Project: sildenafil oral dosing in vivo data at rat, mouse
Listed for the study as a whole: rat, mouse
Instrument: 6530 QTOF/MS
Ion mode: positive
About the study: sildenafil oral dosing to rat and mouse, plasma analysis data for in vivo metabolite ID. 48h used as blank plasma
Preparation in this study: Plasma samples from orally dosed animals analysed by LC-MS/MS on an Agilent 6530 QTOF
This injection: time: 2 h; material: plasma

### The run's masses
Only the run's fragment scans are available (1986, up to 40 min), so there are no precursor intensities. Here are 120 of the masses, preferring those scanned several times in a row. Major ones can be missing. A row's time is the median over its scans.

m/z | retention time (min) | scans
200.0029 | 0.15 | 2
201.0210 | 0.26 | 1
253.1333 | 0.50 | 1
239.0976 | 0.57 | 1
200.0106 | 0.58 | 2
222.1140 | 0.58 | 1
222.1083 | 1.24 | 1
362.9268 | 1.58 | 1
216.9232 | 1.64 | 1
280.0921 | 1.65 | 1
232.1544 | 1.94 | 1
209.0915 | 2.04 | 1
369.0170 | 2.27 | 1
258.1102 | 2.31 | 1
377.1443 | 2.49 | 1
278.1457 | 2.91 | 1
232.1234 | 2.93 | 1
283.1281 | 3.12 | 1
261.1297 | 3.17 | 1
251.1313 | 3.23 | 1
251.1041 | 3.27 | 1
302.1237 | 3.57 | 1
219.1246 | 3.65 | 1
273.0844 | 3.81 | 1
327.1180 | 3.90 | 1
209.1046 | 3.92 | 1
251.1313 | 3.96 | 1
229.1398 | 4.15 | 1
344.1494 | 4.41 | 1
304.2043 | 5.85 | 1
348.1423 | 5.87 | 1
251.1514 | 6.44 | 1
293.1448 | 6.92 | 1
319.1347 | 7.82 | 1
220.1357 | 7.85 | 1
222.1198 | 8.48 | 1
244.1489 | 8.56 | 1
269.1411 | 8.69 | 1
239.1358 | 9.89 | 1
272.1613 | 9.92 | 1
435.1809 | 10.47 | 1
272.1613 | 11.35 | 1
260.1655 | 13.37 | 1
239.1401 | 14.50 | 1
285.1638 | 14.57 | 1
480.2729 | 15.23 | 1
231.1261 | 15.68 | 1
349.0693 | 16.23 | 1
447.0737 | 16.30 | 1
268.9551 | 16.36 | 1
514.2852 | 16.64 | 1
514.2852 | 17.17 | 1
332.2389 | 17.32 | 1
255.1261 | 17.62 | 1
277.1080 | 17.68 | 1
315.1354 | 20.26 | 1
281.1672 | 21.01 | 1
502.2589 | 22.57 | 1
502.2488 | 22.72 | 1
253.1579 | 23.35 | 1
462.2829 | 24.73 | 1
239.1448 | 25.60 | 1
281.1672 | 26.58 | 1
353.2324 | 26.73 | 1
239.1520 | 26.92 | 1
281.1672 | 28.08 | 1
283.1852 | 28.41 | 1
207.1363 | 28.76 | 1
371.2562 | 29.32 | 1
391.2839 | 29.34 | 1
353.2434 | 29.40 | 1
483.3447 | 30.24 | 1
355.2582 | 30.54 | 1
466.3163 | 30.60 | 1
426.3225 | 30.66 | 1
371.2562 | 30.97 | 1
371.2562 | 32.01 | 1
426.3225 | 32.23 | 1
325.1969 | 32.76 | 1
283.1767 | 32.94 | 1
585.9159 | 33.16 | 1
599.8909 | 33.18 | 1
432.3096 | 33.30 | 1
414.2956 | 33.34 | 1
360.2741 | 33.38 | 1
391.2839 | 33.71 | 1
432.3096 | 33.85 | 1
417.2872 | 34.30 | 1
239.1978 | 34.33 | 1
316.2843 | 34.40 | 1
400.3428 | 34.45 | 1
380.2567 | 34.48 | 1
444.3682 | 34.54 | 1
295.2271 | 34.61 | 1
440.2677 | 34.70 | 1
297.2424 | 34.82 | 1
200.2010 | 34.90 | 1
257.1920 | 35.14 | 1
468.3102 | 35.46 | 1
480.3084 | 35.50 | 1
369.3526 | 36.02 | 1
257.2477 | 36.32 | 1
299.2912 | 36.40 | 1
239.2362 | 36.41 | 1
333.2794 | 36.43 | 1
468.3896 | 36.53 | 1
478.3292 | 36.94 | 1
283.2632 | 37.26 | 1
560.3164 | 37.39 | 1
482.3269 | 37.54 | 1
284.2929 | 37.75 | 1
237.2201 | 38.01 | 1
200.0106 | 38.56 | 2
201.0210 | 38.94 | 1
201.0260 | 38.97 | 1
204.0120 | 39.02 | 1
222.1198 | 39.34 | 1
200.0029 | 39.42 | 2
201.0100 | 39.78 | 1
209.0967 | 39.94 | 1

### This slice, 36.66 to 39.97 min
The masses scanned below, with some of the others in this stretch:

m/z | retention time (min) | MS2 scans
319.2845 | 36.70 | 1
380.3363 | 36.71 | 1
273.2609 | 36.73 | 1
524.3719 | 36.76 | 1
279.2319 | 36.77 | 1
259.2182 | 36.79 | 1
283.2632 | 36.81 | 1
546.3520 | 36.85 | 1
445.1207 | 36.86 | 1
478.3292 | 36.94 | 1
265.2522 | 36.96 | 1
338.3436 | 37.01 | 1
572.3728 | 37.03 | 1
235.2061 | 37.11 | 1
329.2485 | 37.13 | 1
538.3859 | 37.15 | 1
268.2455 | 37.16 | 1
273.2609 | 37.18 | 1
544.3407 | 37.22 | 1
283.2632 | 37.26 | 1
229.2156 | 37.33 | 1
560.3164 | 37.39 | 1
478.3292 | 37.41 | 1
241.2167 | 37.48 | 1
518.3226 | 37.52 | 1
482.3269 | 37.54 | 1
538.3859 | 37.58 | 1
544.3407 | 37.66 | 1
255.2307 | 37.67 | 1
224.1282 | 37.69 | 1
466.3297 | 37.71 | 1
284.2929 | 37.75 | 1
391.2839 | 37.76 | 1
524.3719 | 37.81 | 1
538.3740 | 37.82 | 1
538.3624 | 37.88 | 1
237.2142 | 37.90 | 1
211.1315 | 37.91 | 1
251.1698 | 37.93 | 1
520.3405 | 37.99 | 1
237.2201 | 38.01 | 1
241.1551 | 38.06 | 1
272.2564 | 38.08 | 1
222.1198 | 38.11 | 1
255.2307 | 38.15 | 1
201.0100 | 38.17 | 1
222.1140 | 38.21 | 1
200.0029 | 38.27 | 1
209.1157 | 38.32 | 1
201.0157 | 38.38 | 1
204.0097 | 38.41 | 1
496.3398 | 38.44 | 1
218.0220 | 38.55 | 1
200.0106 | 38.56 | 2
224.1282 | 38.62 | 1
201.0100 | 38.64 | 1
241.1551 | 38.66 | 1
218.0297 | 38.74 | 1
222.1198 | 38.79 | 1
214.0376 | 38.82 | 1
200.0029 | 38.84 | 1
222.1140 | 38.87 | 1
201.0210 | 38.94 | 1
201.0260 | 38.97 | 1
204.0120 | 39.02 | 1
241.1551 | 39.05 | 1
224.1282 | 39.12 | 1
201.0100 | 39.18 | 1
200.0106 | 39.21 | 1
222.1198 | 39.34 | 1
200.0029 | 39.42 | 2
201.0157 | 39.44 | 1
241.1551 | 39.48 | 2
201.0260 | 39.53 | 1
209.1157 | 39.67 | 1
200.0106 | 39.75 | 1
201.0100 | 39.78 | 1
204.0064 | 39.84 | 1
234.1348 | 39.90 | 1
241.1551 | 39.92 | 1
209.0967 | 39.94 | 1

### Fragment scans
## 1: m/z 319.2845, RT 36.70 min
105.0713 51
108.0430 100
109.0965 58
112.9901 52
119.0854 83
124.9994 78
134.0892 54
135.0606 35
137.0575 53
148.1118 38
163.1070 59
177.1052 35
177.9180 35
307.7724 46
Low-mass fragments fit 148.1118 C10H14N+, 119.0854 C9H11+. No confident formula. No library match.

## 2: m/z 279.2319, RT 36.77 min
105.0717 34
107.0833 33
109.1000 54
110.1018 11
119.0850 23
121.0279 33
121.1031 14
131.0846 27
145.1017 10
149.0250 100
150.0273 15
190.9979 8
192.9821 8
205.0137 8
Ion formula probably C18H31O2+. Much of the strong signal is not assigned to this ion.

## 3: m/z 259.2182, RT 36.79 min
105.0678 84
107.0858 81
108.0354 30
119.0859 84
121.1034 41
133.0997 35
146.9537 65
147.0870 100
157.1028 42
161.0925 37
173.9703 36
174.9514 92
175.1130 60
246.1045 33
Low-mass fragments fit 119.0859 C9H11+, 107.0858 C8H11+. No confident formula. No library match.

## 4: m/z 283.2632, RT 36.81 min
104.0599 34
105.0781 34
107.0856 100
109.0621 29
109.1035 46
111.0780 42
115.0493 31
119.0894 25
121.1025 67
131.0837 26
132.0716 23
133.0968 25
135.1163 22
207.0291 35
Ion formula C18H35O2+; adduct and structure open. Much of the strong signal is not assigned to this ion.

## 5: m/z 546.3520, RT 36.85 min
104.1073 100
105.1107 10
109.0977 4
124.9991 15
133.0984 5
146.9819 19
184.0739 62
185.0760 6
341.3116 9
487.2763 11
Ion formula probably C26H54NNaO7P+. Confidence 0.72.
Fragment ions: 104.1073 C5H14NO+ | 146.9819 C2H5NaO4P+

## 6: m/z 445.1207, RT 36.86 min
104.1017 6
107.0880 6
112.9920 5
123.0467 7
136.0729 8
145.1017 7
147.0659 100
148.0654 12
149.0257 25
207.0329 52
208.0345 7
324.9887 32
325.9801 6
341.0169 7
Likely siloxane background ion. Confidence 0.95.

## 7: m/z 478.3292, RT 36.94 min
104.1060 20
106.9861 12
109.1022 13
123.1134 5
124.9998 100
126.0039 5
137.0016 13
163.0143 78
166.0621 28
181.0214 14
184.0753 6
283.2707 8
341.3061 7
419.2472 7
Ion formula probably C24H49NO6P+. Another ion of the same compound would help confirm this. Confidence 0.76.
Fragment ions: 109.1022 C8H13+ | 124.9998 C2H6O4P+ | 166.0621 C5H13NO3P+ | 184.0753 C12H10NO+ | 341.3061 C21H41O3+

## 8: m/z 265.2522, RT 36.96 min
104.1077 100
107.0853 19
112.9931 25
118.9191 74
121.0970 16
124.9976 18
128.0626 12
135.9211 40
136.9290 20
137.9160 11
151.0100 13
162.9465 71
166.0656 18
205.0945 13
Low-mass fragments fit 107.0853 C8H11+. No confident formula. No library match.

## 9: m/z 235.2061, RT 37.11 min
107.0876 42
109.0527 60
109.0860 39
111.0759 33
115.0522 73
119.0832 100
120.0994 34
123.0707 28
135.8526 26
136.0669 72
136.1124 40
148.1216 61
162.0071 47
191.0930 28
Ion formula probably C16H27O+. This scan alone may not settle the call. Much of the strong signal is not assigned to this ion.

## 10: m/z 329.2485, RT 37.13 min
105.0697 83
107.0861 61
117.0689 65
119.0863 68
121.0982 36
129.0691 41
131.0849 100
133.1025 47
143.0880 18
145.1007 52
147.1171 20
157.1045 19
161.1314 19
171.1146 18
Ion formula C22H33O2+; adduct and structure open. This scan alone may not settle the call. Confidence 0.93.
Fragment ions: 105.0697 C8H9+ | 107.0861 C8H11+ | 119.0863 C9H11+ | 129.0691 C10H9+ | 131.0849 C10H11+ | 145.1007 C11H13+ | 147.1171 C11H15+

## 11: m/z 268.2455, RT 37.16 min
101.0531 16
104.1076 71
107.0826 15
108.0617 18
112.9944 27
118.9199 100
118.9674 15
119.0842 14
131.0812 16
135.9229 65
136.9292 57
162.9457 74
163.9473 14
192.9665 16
No confident formula. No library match.

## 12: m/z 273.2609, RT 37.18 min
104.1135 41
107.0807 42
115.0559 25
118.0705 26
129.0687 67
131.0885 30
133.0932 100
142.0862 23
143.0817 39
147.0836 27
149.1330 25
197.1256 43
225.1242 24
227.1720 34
No confident formula. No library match.

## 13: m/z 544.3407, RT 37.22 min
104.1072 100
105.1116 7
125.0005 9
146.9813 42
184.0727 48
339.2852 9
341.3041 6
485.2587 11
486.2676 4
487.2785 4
Tentatively the lipid LPC 20:4 (C28H50NO7P, [M+H]+). Confidence 0.51.
Fragment ions: 104.1072 C5H14NO+ | 125.0005 C2H6O4P+ | 184.0727 C5H15NO4P+

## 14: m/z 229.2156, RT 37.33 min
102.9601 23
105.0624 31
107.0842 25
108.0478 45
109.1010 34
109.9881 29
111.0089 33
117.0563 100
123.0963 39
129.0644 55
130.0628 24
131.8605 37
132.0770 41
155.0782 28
No confident formula. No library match.

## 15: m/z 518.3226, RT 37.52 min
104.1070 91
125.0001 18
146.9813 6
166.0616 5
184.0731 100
Likely formula C26H48NO7P ([M+H]+, ion C26H49NO7P+). Confidence 0.88.
Fragment ions: 104.1070 C5H14NO+ | 125.0001 C2H6O4P+ | 184.0731 C5H15NO4P+

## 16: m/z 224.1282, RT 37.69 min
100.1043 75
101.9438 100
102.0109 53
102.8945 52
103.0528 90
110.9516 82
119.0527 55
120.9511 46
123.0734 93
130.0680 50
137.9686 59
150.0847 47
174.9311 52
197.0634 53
Ion formula probably C12H18NO3+. Much of the strong signal is not assigned to this ion.

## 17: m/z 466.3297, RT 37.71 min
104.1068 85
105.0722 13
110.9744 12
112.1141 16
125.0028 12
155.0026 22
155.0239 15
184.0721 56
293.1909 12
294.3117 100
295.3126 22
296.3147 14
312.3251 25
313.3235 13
Ion formula probably C23H49NO6P+.

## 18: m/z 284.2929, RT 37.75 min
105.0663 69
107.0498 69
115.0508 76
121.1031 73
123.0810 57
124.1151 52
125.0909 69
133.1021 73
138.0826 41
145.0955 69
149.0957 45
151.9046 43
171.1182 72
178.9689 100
No confident formula. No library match.

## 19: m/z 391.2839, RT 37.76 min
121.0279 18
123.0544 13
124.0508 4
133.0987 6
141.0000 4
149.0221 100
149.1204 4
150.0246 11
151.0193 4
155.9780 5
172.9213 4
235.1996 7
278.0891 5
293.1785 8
Ion formula C24H39O4+; adduct and structure open. This scan alone may not settle the call.

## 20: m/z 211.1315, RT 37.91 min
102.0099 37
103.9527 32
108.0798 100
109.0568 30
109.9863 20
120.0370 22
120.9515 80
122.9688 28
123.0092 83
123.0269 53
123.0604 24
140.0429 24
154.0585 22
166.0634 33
No confident formula. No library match.

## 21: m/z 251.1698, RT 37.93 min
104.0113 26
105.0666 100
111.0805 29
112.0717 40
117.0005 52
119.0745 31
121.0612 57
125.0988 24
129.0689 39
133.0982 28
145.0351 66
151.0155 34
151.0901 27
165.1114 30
No confident formula. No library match.

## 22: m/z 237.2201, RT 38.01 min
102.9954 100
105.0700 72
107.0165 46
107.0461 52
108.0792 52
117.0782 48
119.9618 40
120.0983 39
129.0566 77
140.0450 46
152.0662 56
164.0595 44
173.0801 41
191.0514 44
No confident formula. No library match.

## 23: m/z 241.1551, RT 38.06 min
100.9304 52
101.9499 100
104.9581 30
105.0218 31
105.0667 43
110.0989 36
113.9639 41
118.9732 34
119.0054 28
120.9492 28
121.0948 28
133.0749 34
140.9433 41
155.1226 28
Ion formula probably C12H21N2O3+. This scan alone may not settle the call. Much of the strong signal is not assigned to this ion.

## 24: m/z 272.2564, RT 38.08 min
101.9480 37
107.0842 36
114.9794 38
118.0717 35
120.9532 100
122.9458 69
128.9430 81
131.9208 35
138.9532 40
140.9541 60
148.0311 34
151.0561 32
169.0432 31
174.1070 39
No confident formula. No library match.

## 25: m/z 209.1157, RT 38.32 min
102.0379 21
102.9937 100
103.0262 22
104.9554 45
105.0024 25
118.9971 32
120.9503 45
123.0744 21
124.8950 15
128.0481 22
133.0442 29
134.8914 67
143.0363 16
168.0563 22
No confident formula. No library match.

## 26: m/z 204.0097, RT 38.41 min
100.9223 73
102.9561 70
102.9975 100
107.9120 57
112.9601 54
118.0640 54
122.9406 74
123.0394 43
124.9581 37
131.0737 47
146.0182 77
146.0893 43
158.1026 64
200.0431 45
No confident formula. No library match.

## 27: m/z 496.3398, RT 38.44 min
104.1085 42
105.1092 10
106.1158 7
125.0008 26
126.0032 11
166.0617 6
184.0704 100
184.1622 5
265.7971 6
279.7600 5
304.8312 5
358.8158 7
Ion formula C24H51NO7P+; adduct and structure open.

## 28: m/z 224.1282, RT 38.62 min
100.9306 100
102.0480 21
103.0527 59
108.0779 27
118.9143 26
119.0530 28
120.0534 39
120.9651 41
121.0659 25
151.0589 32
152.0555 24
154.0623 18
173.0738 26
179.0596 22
Ion formula probably C12H18NO3+. Much of the strong signal is not assigned to this ion.

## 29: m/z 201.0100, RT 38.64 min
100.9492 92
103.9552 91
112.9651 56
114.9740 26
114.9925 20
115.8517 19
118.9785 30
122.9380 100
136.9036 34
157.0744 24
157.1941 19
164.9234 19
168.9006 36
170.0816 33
Likely inorganic or metal-containing ion. Confidence 0.65.

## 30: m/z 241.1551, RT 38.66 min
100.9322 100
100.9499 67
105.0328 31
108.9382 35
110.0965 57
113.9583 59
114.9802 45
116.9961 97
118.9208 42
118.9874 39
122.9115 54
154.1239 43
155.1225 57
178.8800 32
Low-mass fragments fit 110.0965 C7H12N+. No confident formula. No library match.

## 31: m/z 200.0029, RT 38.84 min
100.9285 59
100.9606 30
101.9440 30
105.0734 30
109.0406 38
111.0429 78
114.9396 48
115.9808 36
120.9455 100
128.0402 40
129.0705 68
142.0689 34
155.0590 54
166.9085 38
No confident formula. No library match.

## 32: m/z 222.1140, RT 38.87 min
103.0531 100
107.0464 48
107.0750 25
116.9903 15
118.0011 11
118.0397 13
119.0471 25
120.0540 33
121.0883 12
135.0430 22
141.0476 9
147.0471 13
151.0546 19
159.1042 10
Low-mass fragments fit 151.0546 C12H7+. No confident formula. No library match.

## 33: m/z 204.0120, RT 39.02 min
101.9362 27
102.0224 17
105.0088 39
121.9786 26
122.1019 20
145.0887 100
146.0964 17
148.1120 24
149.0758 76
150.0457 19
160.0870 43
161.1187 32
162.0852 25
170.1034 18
No confident formula. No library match.

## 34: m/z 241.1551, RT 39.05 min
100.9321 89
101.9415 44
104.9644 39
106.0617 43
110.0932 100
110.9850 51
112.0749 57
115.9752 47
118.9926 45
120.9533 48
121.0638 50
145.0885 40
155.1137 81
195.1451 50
Ion formula probably C12H21N2O3+. This scan alone may not settle the call. Much of the strong signal is not assigned to this ion.

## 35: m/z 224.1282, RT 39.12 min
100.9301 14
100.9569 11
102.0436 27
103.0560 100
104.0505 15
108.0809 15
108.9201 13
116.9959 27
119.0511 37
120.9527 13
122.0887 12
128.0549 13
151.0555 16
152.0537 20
Ion formula probably C12H18NO3+. Much of the strong signal is not assigned to this ion.

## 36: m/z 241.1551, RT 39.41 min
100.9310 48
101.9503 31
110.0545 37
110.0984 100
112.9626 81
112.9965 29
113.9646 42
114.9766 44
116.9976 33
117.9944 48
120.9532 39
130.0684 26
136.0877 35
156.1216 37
Ion formula probably C12H21N2O3+. This scan alone may not settle the call. Much of the strong signal is not assigned to this ion.

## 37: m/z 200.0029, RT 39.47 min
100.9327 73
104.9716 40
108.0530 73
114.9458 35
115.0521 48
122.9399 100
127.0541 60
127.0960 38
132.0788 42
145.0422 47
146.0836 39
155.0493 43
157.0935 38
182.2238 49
No confident formula. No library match.

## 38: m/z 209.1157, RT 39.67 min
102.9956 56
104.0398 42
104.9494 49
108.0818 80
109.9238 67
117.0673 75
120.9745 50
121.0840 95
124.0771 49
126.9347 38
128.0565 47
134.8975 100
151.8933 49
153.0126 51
No confident formula. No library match.

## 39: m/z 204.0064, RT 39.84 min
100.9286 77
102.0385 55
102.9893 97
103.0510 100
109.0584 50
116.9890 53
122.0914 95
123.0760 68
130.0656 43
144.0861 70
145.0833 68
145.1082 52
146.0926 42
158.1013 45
No confident formula. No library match.

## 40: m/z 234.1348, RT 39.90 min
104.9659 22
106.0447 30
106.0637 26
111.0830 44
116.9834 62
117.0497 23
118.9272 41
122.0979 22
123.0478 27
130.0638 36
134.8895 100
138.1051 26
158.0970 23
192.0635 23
No confident formula. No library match.

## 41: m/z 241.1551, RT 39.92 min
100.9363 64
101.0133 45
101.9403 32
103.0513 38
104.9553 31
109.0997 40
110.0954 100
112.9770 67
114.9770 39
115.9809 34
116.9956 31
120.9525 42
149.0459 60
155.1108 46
Ion formula probably C12H21N2O3+. This scan alone may not settle the call. Much of the strong signal is not assigned to this ion.

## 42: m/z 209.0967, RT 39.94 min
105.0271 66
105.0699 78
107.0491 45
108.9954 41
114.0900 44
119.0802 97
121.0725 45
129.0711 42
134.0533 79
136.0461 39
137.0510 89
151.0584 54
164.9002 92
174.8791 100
No confident formula. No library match.

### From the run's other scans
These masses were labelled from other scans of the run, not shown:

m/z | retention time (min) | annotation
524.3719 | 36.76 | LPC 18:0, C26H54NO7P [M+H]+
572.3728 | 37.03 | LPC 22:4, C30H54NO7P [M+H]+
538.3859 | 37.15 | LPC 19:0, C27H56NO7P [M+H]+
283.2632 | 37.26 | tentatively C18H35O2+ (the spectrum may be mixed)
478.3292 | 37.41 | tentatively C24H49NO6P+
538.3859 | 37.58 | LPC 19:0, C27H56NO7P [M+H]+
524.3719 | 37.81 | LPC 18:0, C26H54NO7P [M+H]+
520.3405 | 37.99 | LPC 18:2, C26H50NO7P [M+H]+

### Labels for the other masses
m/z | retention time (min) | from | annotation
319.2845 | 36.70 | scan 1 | unassigned
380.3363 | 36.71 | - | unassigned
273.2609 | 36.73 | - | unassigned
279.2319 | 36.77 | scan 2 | tentatively C18H31O2+ (the spectrum may be mixed)
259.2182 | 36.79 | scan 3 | unassigned
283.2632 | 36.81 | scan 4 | probably C18H35O2+ (the spectrum may be mixed)
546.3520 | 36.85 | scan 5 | tentatively C26H54NNaO7P+
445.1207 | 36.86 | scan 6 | probably a siloxane background ion
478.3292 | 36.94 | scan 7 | tentatively C24H49NO6P+
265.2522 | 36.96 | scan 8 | unassigned
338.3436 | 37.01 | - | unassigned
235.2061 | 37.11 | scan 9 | tentatively C16H27O+ (the spectrum may be mixed)
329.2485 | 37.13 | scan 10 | probably C22H33O2+
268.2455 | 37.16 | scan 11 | unassigned
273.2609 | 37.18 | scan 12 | unassigned
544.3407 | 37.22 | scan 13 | tentatively LPC 20:4, C28H50NO7P [M+H]+
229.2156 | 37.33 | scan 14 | unassigned
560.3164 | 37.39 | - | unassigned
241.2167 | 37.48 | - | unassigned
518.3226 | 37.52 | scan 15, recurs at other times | probably C26H48NO7P [M+H]+ (perhaps background, or a peak's tail)
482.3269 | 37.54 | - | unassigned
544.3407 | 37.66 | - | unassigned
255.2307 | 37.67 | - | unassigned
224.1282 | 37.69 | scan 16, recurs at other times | tentatively C12H18NO3+ (the spectrum may be mixed) (perhaps background, or a peak's tail)
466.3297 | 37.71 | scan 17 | tentatively C23H49NO6P+
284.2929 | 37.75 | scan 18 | unassigned
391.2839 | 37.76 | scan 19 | probably C24H39O4+
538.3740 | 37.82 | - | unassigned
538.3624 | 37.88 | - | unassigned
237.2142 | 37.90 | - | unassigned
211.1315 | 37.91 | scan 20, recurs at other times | unassigned (perhaps background, or a peak's tail)
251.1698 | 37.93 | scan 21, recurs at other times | unassigned (perhaps background, or a peak's tail)
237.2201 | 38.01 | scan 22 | unassigned
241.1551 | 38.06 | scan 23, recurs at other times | tentatively C12H21N2O3+ (the spectrum may be mixed) (perhaps background, or a peak's tail)
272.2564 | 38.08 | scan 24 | unassigned
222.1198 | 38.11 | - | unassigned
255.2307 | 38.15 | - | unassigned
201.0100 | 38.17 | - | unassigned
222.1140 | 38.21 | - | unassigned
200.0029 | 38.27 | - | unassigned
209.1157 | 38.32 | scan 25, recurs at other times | unassigned (perhaps background, or a peak's tail)
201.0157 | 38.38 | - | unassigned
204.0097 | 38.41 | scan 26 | unassigned
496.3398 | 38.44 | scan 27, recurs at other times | probably C24H51NO7P+ (perhaps background, or a peak's tail)
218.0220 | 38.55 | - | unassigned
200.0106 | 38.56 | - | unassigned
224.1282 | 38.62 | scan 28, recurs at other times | tentatively C12H18NO3+ (the spectrum may be mixed) (perhaps background, or a peak's tail)
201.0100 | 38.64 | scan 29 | probably an inorganic or metal-containing ion
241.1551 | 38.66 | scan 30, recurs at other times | unassigned (perhaps background, or a peak's tail)
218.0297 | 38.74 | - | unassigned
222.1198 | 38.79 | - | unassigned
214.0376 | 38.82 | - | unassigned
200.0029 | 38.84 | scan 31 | unassigned
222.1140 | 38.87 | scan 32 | unassigned
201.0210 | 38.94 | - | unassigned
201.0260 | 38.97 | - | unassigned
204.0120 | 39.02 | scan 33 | unassigned
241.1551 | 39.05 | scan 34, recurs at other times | tentatively C12H21N2O3+ (the spectrum may be mixed) (perhaps background, or a peak's tail)
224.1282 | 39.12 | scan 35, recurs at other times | tentatively C12H18NO3+ (the spectrum may be mixed) (perhaps background, or a peak's tail)
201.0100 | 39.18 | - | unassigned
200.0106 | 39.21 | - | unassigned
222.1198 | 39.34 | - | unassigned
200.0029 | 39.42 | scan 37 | unassigned
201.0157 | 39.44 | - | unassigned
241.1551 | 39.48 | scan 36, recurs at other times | tentatively C12H21N2O3+ (the spectrum may be mixed) (perhaps background, or a peak's tail)
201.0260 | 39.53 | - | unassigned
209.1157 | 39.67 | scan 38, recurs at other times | unassigned (perhaps background, or a peak's tail)
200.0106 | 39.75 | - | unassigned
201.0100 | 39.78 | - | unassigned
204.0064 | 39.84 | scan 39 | unassigned
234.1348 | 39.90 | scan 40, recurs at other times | unassigned (perhaps background, or a peak's tail)
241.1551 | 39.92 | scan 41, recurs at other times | tentatively C12H21N2O3+ (the spectrum may be mixed) (perhaps background, or a peak's tail)
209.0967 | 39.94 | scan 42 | unassigned